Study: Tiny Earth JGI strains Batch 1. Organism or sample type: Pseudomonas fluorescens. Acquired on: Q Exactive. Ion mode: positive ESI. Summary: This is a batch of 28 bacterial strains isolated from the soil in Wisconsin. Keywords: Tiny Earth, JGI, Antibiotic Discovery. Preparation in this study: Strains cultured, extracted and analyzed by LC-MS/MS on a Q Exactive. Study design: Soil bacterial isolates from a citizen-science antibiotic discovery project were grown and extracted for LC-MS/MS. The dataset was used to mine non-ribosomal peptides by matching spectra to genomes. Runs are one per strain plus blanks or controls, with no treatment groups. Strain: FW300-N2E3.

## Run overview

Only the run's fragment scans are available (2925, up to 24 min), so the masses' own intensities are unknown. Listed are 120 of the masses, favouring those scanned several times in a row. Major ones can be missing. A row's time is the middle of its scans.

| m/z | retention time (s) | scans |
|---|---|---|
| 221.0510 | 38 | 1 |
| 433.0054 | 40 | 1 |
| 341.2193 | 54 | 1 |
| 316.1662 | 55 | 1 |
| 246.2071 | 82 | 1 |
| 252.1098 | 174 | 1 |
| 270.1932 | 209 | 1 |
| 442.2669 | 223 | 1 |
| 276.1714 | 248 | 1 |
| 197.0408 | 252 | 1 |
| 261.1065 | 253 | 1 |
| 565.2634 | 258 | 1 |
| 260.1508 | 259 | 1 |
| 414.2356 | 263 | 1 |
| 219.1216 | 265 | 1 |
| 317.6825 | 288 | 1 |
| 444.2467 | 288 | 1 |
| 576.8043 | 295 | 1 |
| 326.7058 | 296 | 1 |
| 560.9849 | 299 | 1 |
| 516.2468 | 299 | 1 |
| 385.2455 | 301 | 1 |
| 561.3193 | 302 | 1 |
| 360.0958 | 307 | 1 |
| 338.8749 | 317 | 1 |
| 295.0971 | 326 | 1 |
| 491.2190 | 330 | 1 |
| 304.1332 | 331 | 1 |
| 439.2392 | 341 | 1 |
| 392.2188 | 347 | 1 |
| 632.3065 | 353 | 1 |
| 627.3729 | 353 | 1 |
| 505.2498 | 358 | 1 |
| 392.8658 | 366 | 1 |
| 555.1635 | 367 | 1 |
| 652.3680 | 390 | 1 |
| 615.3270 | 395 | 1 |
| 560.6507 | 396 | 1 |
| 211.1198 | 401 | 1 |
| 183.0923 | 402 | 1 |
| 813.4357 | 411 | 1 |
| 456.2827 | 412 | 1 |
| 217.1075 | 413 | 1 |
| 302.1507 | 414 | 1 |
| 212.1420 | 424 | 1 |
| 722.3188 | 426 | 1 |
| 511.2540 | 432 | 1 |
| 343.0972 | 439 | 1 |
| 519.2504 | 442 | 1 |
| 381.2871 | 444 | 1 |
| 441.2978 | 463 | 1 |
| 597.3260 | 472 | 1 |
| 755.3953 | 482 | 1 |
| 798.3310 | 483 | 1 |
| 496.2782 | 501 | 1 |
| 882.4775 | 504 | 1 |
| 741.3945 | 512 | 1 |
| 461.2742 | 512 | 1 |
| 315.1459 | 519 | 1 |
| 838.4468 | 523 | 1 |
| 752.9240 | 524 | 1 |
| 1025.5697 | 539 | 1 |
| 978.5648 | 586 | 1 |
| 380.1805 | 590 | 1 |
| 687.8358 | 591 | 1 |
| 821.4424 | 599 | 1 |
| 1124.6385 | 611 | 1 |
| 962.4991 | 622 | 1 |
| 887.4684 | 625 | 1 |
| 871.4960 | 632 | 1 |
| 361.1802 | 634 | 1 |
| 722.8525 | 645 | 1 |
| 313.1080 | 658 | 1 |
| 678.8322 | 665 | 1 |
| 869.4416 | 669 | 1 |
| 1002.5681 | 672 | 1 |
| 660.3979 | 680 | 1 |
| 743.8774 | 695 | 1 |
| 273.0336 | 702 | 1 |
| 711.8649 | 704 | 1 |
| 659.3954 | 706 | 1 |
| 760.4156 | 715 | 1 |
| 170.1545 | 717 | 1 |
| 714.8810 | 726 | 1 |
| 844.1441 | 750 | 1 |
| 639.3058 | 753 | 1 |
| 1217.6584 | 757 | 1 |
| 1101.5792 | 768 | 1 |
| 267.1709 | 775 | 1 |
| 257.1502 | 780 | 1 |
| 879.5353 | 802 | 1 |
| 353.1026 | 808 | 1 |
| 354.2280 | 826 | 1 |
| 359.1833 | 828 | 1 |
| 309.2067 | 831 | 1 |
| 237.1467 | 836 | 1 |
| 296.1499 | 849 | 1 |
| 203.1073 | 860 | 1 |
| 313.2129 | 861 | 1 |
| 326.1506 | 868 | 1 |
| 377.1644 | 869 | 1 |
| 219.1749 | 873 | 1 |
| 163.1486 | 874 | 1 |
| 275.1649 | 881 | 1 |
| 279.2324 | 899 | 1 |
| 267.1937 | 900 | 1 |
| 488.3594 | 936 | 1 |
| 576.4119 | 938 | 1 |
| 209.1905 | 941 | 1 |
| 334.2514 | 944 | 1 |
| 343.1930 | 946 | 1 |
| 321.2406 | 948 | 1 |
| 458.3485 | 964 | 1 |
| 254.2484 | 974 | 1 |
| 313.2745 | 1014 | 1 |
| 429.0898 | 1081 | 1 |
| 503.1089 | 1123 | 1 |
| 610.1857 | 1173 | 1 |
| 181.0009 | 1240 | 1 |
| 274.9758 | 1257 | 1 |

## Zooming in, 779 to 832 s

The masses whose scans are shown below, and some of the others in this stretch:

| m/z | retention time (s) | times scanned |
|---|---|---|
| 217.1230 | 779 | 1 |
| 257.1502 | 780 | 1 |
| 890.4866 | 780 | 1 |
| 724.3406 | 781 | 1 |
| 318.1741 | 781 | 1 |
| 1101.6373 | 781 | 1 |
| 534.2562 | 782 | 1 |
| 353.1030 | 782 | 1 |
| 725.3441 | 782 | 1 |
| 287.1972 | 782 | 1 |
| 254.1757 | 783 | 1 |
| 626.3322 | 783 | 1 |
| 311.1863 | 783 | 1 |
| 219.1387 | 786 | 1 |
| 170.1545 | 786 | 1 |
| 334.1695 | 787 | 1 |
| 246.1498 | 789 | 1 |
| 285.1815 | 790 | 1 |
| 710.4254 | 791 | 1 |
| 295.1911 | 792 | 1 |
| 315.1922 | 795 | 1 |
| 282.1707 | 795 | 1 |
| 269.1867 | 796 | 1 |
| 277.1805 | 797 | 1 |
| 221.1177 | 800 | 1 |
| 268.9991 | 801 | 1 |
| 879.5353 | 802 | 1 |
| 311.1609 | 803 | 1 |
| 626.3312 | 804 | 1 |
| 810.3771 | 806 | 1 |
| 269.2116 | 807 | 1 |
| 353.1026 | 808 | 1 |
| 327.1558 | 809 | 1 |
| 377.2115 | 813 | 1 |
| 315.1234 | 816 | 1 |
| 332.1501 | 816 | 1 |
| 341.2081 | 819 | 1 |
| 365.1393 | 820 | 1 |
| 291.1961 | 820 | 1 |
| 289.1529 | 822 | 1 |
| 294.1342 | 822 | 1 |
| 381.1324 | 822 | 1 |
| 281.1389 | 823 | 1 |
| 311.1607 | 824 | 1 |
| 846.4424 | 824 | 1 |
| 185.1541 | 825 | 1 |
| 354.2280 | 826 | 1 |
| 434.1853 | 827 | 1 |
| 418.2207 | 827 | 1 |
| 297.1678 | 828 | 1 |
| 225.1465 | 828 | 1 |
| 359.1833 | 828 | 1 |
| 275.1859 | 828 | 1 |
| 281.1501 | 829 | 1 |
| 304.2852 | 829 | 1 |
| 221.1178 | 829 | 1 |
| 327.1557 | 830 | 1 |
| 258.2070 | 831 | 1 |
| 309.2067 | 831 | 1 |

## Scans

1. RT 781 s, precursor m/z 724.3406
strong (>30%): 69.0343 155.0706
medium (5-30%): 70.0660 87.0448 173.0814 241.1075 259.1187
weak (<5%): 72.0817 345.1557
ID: Ion C32H54NO17+, likely [M+NH4]+ of C32H50O17; structure open. (p = 0.94). Likely class: Carboxylic acids and derivatives.
Peak formulas, by exact mass:
  259.1187 C12H19O6+
  241.1075 C12H17O5+
  173.0814 C8H13O4+
  155.0706 C8H11O3+
  87.0448 C4H7O2+
  69.0343 C4H5O+
Structure candidates for C32H50O17 [M+NH4]+, most likely first:
  CC(O)CC(=O)OC(C)CC(=O)OC(C)CC(=O)OC(C)CC(=O)OC(C)CC(=O)OC(C)CC(=O)OC(C)CC(=O)OC(C)CC(=O)O (in silico) 0.23
  something else 0.77

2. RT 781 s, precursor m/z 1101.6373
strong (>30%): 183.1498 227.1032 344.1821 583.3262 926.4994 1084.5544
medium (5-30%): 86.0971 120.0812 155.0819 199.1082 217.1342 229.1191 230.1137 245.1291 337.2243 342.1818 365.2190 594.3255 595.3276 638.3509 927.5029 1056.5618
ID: Small ions: 155.0819 C7H11N2O2+, 120.0812 C8H10N+, 86.0971 C5H12N+. Commonly read as 120.0812 (phenylalanine immonium), though other structures fit.

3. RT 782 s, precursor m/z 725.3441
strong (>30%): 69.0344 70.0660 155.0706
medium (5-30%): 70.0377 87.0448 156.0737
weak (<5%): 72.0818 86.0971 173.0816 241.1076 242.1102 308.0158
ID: Ion formula C32H54NO17+; adduct and structure open. (p = 0.94) Likely class: Carboxylic acids and derivatives. What was isolated is the M+1 isotope of that ion.

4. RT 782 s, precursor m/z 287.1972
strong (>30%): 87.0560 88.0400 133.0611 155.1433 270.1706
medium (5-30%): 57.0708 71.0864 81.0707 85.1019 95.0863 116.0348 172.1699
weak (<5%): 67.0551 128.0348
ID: Ion C14H27N2O4+, likely [M+H]+ of C14H26N2O4; structure open. (p = 0.99). Likely class: Carboxylic acids and derivatives.
Peak formulas, by exact mass:
  270.1706 C14H24NO4+ (NH3 lost)
  172.1699 C10H22NO+ (C4H5NO3 lost)
  155.1433 C10H19O+ (C4H8N2O3 lost)
  133.0611 C4H9N2O3+ (C10H18O lost)
  128.0348 C5H6NO3+ (C9H21NO lost)
  116.0348 C4H6NO3+ (C10H21NO lost)
  95.0863 C7H11+ (C7H16N2O4 lost)
  88.0400 C3H6NO2+ (C11H21NO2 lost)
  87.0560 C3H7N2O+
  85.1019 C6H13+
  81.0707 C6H9+
  71.0864 C5H11+
  57.0708 C4H9+
Structure candidates for C14H26N2O4 [M+H]+, most likely first:
  Asn-C10:0, CCCCCCCCCC(=O)NC(CC(N)=O)C(=O)O (in silico) 0.11
  2-amino-4-(decanoylamino)-4-oxobutanoic acid, CCCCCCCCCC(=O)NC(=O)CC(N)C(=O)O 0.03
  something else 0.86

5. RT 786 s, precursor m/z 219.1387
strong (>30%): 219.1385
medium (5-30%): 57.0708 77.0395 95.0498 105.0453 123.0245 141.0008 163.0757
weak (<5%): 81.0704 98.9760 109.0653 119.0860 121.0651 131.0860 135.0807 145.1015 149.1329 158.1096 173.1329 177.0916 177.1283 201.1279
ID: Ion C14H19O2+, likely [M+H]+ of C14H18O2; structure open. (p = 0.89).
Peak formulas, by exact mass:
  219.1385 precursor
  201.1279 C14H17O+ (H2O lost)
  177.1283 C12H17O+ (C2H2O lost)
  177.0916 C11H13O2+ (C3H6 lost)
  173.1329 C13H17+ (CH2O2 lost)
  163.0757 C10H11O2+ (C4H8 lost)
  149.1329 C11H17+ (C3H2O2 lost)
  145.1015 C11H13+ (C3H6O2 lost)
  135.0807 C9H11O+ (C5H8O lost)
  131.0860 C10H11+ (C4H8O2 lost)
  121.0651 C8H9O+ (C6H10O lost)
  119.0860 C9H11+ (C5H8O2 lost)
  109.0653 C7H9O+ (C7H10O lost)
  95.0498 C6H7O+ (C8H12O lost)
  81.0704 C6H9+ (C8H10O2 lost)
  77.0395 C6H5+ (C8H14O2 lost)
  57.0708 C4H9+ (C10H10O2 lost)

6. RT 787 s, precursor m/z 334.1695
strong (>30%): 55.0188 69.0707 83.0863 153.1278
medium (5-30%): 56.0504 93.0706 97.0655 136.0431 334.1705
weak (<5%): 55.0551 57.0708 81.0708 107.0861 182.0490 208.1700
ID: Best ion formula, uncertain: C15H28NO5S+. (p = 0.58).
Peak formulas, by exact mass:
  334.1705 precursor
  182.0490 C5H12NO4S+ (C10H16O lost)
  153.1278 C10H17O+ (C5H11NO4S lost)
  136.0431 C4H10NO2S+ (C11H18O3 lost)
  107.0861 C8H11+
  97.0655 C6H9O+
  93.0706 C7H9+
  83.0863 C6H11+
  69.0707 C5H9+
  57.0708 C4H9+
  56.0504 C3H6N+
  55.0551 C4H7+
  55.0188 C3H3O+

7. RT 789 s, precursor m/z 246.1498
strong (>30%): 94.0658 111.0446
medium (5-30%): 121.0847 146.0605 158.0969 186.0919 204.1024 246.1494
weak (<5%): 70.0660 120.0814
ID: Ion formula C15H20NO2+; adduct and structure open. (p = 1.00).
Peak formulas, by exact mass:
  246.1494 precursor
  204.1024 C12H14NO2+ (C3H6 lost)
  186.0919 C12H12NO+ (C3H8O lost)
  158.0969 C11H12N+ (C4H8O2 lost)
  146.0605 C9H8NO+ (C6H12O lost)
  111.0446 C6H7O2+ (C9H13N lost)
  94.0658 C6H8N+ (C9H12O2 lost)

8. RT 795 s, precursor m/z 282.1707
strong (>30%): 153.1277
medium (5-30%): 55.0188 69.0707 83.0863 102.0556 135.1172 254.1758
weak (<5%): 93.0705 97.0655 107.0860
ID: Ion formula C15H24NO4+; adduct and structure open. (p = 1.00).
Peak formulas, by exact mass:
  254.1758 C14H24NO3+ (CO lost)
  153.1277 C10H17O+ (C5H7NO3 lost)
  135.1172 C10H15+ (C5H9NO4 lost)
  107.0860 C8H11+ (C7H13NO4 lost)
  102.0556 C4H8NO2+ (C11H16O2 lost)
  97.0655 C6H9O+ (C9H15NO3 lost)
  93.0705 C7H9+ (C8H15NO4 lost)
  83.0863 C6H11+ (C9H13NO4 lost)
  69.0707 C5H9+
  55.0188 C3H3O+

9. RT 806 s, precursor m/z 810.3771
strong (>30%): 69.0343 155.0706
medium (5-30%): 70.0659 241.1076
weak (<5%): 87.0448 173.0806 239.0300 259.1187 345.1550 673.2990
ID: Ion formula C36H60NO19+; adduct and structure open. (p = 0.95). Likely class: Carboxylic acids and derivatives.
Peak formulas, by exact mass:
  241.1076 C12H17O5+
  155.0706 C8H11O3+
  87.0448 C4H7O2+
  69.0343 C4H5O+

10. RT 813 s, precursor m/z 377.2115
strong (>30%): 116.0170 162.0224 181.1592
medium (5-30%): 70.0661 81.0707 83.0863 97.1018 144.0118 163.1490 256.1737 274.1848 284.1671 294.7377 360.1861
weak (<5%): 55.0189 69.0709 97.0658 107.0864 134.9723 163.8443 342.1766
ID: Ion C17H33N2O5S+, likely [M+H]+ of C17H32N2O5S; structure open. (p = 0.94). Likely class: Carboxylic acids and derivatives.
Peak formulas, by exact mass:
  360.1861 C17H30NO5S+ (NH3 lost)
  274.1848 C14H28NO2S+ (C3H5NO3 lost)
  256.1737 C14H26NOS+ (C3H7NO4 lost)
  181.1592 C12H21O+ (C5H12N2O4S lost)
  163.1490 C12H19+
  162.0224 C5H8NO3S+
  144.0118 C5H6NO2S+
  116.0170 C4H6NOS+
  107.0864 C8H11+
  97.1018 C7H13+
  97.0658 C6H9O+
  83.0863 C6H11+
  81.0707 C6H9+
  70.0661 C4H8N+
  55.0189 C3H3O+
Structure candidates for C17H32N2O5S [M+H]+, most likely first:
  CCCCCCCCCC(O)CC(=O)NC(CS)C(=O)NCC(=O)O (in silico) 0.10
  something else 0.90

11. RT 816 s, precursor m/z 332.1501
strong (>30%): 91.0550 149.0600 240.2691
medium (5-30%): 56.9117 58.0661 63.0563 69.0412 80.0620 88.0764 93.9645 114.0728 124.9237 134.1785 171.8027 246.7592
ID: Ion formula C18H22NO5+; adduct and structure open. (p = 0.93).
Peak formulas, by exact mass:
  149.0600 C9H9O2+ (C9H13NO3 lost)
  91.0550 C7H7+

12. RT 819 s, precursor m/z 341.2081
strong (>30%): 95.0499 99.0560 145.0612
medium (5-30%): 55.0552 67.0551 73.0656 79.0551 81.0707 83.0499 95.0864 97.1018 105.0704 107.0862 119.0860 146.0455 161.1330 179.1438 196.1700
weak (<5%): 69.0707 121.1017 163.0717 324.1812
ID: Ion C17H29N2O5+, likely [M+H]+ of C17H28N2O5; structure open. (p = 0.84).
Peak formulas, by exact mass:
  196.1700 C12H22NO+ (C5H7NO4 lost)
  179.1438 C12H19O+ (C5H10N2O4 lost)
  161.1330 C12H17+ (C5H12N2O5 lost)
  146.0455 C5H8NO4+ (C12H21NO lost)
  145.0612 C5H9N2O3+ (C12H20O2 lost)
  119.0860 C9H11+
  107.0862 C8H11+
  105.0704 C8H9+
  99.0560 C4H7N2O+
  97.1018 C7H13+
  95.0864 C7H11+
  95.0499 C6H7O+
  83.0499 C5H7O+
  81.0707 C6H9+
  79.0551 C6H7+
  73.0656 C4H9O+
  67.0551 C5H7+
  55.0552 C4H7+

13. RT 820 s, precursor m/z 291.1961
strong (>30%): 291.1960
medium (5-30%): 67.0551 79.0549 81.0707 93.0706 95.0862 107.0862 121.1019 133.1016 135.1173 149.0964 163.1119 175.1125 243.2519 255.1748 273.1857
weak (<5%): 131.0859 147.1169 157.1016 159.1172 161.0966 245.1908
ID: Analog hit: FA 18:3;O | [M+H-H2O]+ | delta +13.9793 | +O -H2. Ion formula C18H27O3+. The formula is firmer than the structure.
Peak formulas, by exact mass:
  291.1960 precursor
  273.1857 C18H25O2+ (H2O lost)
  255.1748 C18H23O+ (2 H2O lost)
  245.1908 C17H25O+ (CH2O2 lost)
  175.1125 C12H15O+ (C6H12O2 lost)
  163.1119 C11H15O+ (C7H12O2 lost)
  161.0966 C11H13O+ (C7H14O2 lost)
  159.1172 C12H15+ (C6H12O3 lost)
  149.0964 C10H13O+ (C8H14O2 lost)
  147.1169 C11H15+ (C7H12O3 lost)
  135.1173 C10H15+ (C8H12O3 lost)
  133.1016 C10H13+ (C8H14O3 lost)
  131.0859 C10H11+ (C8H16O3 lost)
  121.1019 C9H13+ (C9H14O3 lost)
  107.0862 C8H11+ (C10H16O3 lost)
  95.0862 C7H11+ (C11H16O3 lost)
  93.0706 C7H9+ (C11H18O3 lost)
  81.0707 C6H9+
  79.0549 C6H7+

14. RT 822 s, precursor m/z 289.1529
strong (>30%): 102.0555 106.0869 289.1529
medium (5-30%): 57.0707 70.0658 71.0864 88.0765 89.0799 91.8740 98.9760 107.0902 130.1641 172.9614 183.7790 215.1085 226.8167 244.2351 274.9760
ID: Small ions: 106.0869 C4H12NO2+, 102.0555 C4H8NO2+, 88.0765 C4H10NO+, 70.0658 C4H8N+.

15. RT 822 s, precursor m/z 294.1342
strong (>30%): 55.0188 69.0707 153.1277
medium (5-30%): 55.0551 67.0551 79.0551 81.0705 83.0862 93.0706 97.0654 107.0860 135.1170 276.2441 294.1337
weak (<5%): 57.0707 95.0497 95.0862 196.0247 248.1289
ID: Ion formula C15H20NO5+; adduct and structure open. (p = 0.99).
Peak formulas, by exact mass:
  294.1337 precursor
  196.0247 C8H6NO5+ (C7H14 lost)
  153.1277 C10H17O+ (C5H3NO4 lost)
  135.1170 C10H15+ (C5H5NO5 lost)
  107.0860 C8H11+ (C7H9NO5 lost)
  97.0654 C6H9O+ (C9H11NO4 lost)
  95.0862 C7H11+ (C8H9NO5 lost)
  95.0497 C6H7O+ (C9H13NO4 lost)
  93.0706 C7H9+
  83.0862 C6H11+
  81.0705 C6H9+
  79.0551 C6H7+
  69.0707 C5H9+
  67.0551 C5H7+
  57.0707 C4H9+
  55.0551 C4H7+
  55.0188 C3H3O+

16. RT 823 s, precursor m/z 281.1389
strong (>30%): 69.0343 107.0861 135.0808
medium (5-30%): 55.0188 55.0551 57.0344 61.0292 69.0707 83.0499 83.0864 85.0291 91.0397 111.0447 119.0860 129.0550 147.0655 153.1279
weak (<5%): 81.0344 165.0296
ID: Ion formula C15H21O5+; adduct and structure open. (p = 1.00).
Peak formulas, by exact mass:
  153.1279 C10H17O+ (C5H4O4 lost)
  147.0655 C6H11O4+ (C9H10O lost)
  135.0808 C9H11O+ (C6H10O4 lost)
  129.0550 C6H9O3+ (C9H12O2 lost)
  119.0860 C9H11+ (C6H10O5 lost)
  111.0447 C6H7O2+ (C9H14O3 lost)
  107.0861 C8H11+ (C7H10O5 lost)
  91.0397 C3H7O3+ (C12H14O2 lost)
  85.0291 C4H5O2+ (C11H16O3 lost)
  83.0864 C6H11+ (C9H10O5 lost)
  83.0499 C5H7O+ (C10H14O4 lost)
  81.0344 C5H5O+
  69.0707 C5H9+
  69.0343 C4H5O+
  61.0292 C2H5O2+
  57.0344 C3H5O+
  55.0551 C4H7+
  55.0188 C3H3O+
Structure candidates for C15H22O6 [M+H-H2O]+, most likely first:
  Cc1ccc(C2OC(CO)C(O)C(C(O)CO)O2)cc1C 0.27
  Cc1ccc(C2OCC(O)C(C(O)C(O)CO)O2)cc1C 0.09
  Cc1ccc(C2OCC(O)C(C(O)C(O)CO)O2)c(C)c1 0.07
  something else 0.57

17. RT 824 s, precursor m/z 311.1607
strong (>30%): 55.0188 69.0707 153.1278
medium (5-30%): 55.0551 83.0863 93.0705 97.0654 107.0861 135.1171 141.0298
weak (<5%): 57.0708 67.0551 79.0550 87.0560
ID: Ion formula C15H23N2O5+; adduct and structure open. This ion alone may not settle the call. (p = 0.92).
Peak formulas, by exact mass:
  153.1278 C10H17O+ (C5H6N2O4 lost)
  141.0298 C5H5N2O3+ (C10H18O2 lost)
  135.1171 C10H15+ (C5H8N2O5 lost)
  107.0861 C8H11+
  97.0654 C6H9O+
  93.0705 C7H9+
  83.0863 C6H11+
  69.0707 C5H9+
  67.0551 C5H7+
  55.0551 C4H7+
  55.0188 C3H3O+

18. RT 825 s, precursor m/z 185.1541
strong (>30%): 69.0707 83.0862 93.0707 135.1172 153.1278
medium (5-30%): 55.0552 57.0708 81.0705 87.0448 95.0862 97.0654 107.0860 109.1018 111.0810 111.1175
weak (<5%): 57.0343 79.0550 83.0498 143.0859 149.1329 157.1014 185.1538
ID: Ion formula C11H21O2+; adduct and structure open. (p = 1.00).
Peak formulas, by exact mass:
  185.1538 precursor
  153.1278 C10H17O+ (CH4O lost)
  135.1172 C10H15+
  111.1175 C8H15+ (C3H6O2 lost)
  111.0810 C7H11O+ (C4H10O lost)
  109.1018 C8H13+ (C3H8O2 lost)
  107.0860 C8H11+
  97.0654 C6H9O+ (C5H12O lost)
  95.0862 C7H11+ (C4H10O2 lost)
  93.0707 C7H9+
  87.0448 C4H7O2+ (C7H14 lost)
  83.0862 C6H11+ (C5H10O2 lost)
  83.0498 C5H7O+ (C6H14O lost)
  81.0705 C6H9+ (C5H12O2 lost)
  69.0707 C5H9+ (C6H12O2 lost)
  57.0708 C4H9+ (C7H12O2 lost)
  57.0343 C3H5O+ (C8H16O lost)
  55.0552 C4H7+ (C7H14O2 lost)

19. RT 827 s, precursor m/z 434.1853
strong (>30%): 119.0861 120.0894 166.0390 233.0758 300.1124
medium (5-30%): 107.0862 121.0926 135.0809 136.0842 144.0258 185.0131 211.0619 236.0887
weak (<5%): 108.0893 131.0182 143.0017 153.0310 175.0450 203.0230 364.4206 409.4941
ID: Small ions: 135.0809 C9H11O+, 119.0861 C9H11+, 107.0862 C8H11+.

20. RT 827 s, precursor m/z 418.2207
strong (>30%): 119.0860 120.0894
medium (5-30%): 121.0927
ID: Small ions: 119.0860 C9H11+.

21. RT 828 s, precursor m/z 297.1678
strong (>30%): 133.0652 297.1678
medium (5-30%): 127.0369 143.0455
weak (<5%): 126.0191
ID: Best ion formula, uncertain: C14H26NaO5+. This ion alone may not settle the call. (p = 0.71).
Peak formulas, by exact mass:
  297.1678 precursor
  133.0652 C9H9O+
  127.0369 C4H8NaO3+ (C10H18O2 lost)

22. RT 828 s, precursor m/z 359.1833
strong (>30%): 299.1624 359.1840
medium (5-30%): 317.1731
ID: Ion C19H28NaO5+, likely [M+Na]+ of C19H28O5; structure open. A better scan would help confirm this. (p = 0.78).
Peak formulas, by exact mass:
  359.1840 precursor
  317.1731 C17H26NaO4+ (C2H2O lost)
  299.1624 C17H24NaO3+ (C2H4O2 lost)

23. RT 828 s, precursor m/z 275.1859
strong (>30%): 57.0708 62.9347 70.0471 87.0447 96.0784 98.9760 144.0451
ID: Best ion formula, uncertain: C14H27O5+.

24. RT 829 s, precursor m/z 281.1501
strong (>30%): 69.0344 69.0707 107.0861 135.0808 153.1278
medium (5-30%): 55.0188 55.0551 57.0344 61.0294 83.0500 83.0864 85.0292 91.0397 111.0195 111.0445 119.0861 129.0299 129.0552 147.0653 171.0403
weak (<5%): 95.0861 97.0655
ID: Best ion formula, uncertain: C14H21N2O4+. The call may need more than this one scan. (p = 0.75).
Peak formulas, by exact mass:
  171.0403 C6H7N2O4+ (C8H14 lost)
  153.1278 C10H17O+ (C4H4N2O3 lost)
  147.0653 C6H11O4+ (C8H10N2 lost)
  135.0808 C9H11O+ (C5H10N2O3 lost)
  129.0552 C6H9O3+ (C8H12N2O lost)
  129.0299 C4H5N2O3+ (C10H16O lost)
  119.0861 C9H11+ (C5H10N2O4 lost)
  111.0445 C6H7O2+ (C8H14N2O2 lost)
  111.0195 C4H3N2O2+ (C10H18O2 lost)
  107.0861 C8H11+ (C6H10N2O4 lost)
  91.0397 C3H7O3+ (C11H14N2O lost)
  85.0292 C4H5O2+ (C10H16N2O2 lost)
  83.0864 C6H11+ (C8H10N2O4 lost)
  83.0500 C5H7O+ (C9H14N2O3 lost)
  69.0707 C5H9+
  69.0344 C4H5O+
  61.0294 C2H5O2+
  57.0344 C3H5O+
  55.0551 C4H7+
  55.0188 C3H3O+

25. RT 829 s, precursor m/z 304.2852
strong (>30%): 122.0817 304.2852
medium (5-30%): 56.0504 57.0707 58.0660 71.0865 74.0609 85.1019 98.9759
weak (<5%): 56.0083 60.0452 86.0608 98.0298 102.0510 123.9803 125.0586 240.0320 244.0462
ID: Ion C17H38NO3+, likely [M+H]+ of C17H37NO3; structure open. (p = 0.79).
Peak formulas, by exact mass:
  304.2852 precursor
  122.0817 C4H12NO3+ (C13H26 lost)
  86.0608 C4H8NO+
  85.1019 C6H13+
  74.0609 C3H8NO+
  71.0865 C5H11+
  58.0660 C3H8N+
  57.0707 C4H9+
  56.0504 C3H6N+
Structure candidates for C17H37NO3 [M+H]+, most likely first:
  N,N-bis(2-hydroxyethyl)tridecan-1-amine oxide, CCCCCCCCCCCCC[N+]([O-])(CCO)CCO 0.51
  CCCCCCCCCCCC(C)[N+]([O-])(CCO)CCO (in silico) 0.03
  something else 0.46

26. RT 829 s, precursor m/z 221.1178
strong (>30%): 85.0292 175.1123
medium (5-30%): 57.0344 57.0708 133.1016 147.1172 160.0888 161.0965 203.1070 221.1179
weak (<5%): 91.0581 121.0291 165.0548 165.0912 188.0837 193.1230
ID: Ion formula C13H17O3+; adduct and structure open. (p = 1.00).
Peak formulas, by exact mass:
  221.1179 precursor
  203.1070 C13H15O2+ (H2O lost)
  175.1123 C12H15O+ (CH2O2 lost)
  161.0965 C11H13O+ (C2H4O2 lost)
  147.1172 C11H15+ (C2H2O3 lost)
  133.1016 C10H13+ (C3H4O3 lost)
  85.0292 C4H5O2+ (C9H12O lost)
  57.0708 C4H9+ (C9H8O3 lost)
  57.0344 C3H5O+ (C10H12O2 lost)

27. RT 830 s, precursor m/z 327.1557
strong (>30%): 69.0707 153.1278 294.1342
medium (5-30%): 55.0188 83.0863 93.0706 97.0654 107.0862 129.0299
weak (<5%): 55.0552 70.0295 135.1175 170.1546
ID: Best ion formula, uncertain: C15H23N2O6+. The call may need more than this one scan. (p = 0.55).
Peak formulas, by exact mass:
  153.1278 C10H17O+ (C5H6N2O5 lost)
  135.1175 C10H15+ (C5H8N2O6 lost)
  129.0299 C4H5N2O3+ (C11H18O3 lost)
  107.0862 C8H11+
  97.0654 C6H9O+
  93.0706 C7H9+
  83.0863 C6H11+
  69.0707 C5H9+
  55.0552 C4H7+
  55.0188 C3H3O+

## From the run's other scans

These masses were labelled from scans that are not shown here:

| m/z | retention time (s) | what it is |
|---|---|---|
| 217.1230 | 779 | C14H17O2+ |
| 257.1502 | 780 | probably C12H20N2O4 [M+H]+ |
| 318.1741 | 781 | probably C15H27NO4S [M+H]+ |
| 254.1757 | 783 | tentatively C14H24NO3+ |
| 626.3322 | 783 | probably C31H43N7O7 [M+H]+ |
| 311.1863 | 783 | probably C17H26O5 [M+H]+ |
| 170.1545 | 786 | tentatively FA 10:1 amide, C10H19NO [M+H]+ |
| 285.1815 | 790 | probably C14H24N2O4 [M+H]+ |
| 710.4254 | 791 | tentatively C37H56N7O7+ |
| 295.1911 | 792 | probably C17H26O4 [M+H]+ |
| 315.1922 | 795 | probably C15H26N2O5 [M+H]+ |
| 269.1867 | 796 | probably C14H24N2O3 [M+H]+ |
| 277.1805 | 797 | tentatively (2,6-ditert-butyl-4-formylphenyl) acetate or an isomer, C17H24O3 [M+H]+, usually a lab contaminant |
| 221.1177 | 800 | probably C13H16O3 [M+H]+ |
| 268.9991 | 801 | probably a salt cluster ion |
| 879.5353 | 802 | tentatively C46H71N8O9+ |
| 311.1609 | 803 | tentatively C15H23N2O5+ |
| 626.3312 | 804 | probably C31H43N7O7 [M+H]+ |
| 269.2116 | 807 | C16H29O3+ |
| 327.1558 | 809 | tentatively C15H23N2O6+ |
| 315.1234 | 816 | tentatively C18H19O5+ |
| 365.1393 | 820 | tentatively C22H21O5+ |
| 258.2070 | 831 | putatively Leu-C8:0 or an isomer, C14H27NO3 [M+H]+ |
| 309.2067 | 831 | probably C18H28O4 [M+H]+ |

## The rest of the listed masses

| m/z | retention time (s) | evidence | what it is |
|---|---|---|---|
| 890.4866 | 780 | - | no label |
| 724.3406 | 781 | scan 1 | probably C32H50O17 [M+NH4]+ |
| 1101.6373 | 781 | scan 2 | no label |
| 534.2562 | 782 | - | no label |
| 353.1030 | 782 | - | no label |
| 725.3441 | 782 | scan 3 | perhaps an isotope peak of C32H54NO17+ |
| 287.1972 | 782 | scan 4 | probably C14H26N2O4 [M+H]+ |
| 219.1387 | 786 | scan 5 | probably C14H18O2 [M+H]+ |
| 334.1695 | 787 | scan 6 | tentatively C15H28NO5S+ |
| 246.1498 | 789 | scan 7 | C15H20NO2+ |
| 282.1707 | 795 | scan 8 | C15H24NO4+ |
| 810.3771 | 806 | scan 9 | C36H60NO19+ |
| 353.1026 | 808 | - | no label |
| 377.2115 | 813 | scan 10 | probably C17H32N2O5S [M+H]+ |
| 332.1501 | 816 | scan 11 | C18H22NO5+ |
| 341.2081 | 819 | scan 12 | probably C17H28N2O5 [M+H]+ |
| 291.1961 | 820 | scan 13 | C18H27O3+ |
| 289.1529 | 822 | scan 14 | no label |
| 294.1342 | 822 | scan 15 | C15H20NO5+ |
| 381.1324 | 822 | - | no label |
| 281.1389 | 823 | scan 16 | C15H21O5+ |
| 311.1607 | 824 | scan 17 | probably C15H23N2O5+ |
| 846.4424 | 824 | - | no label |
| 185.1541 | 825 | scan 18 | C11H21O2+ |
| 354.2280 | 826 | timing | probably [M+NH4]+ of the molecule that gives 359.1833 (C19H28O5) |
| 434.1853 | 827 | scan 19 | no label |
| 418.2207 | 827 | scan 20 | no label |
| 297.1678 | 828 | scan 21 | tentatively C14H26NaO5+ |
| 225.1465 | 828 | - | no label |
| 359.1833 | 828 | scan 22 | probably C19H28O5 [M+Na]+ |
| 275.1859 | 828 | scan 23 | tentatively C14H27O5+ |
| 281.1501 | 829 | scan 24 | tentatively C14H21N2O4+ |
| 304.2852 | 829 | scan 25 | probably C17H37NO3 [M+H]+ |
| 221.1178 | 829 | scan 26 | C13H17O3+ |
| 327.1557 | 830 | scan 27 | tentatively C15H23N2O6+ |

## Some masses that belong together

- At 828 s, 2 masses probably come from one molecule, C19H28O5: 359.1833 [M+Na]+ and 354.2280 [M+NH4]+.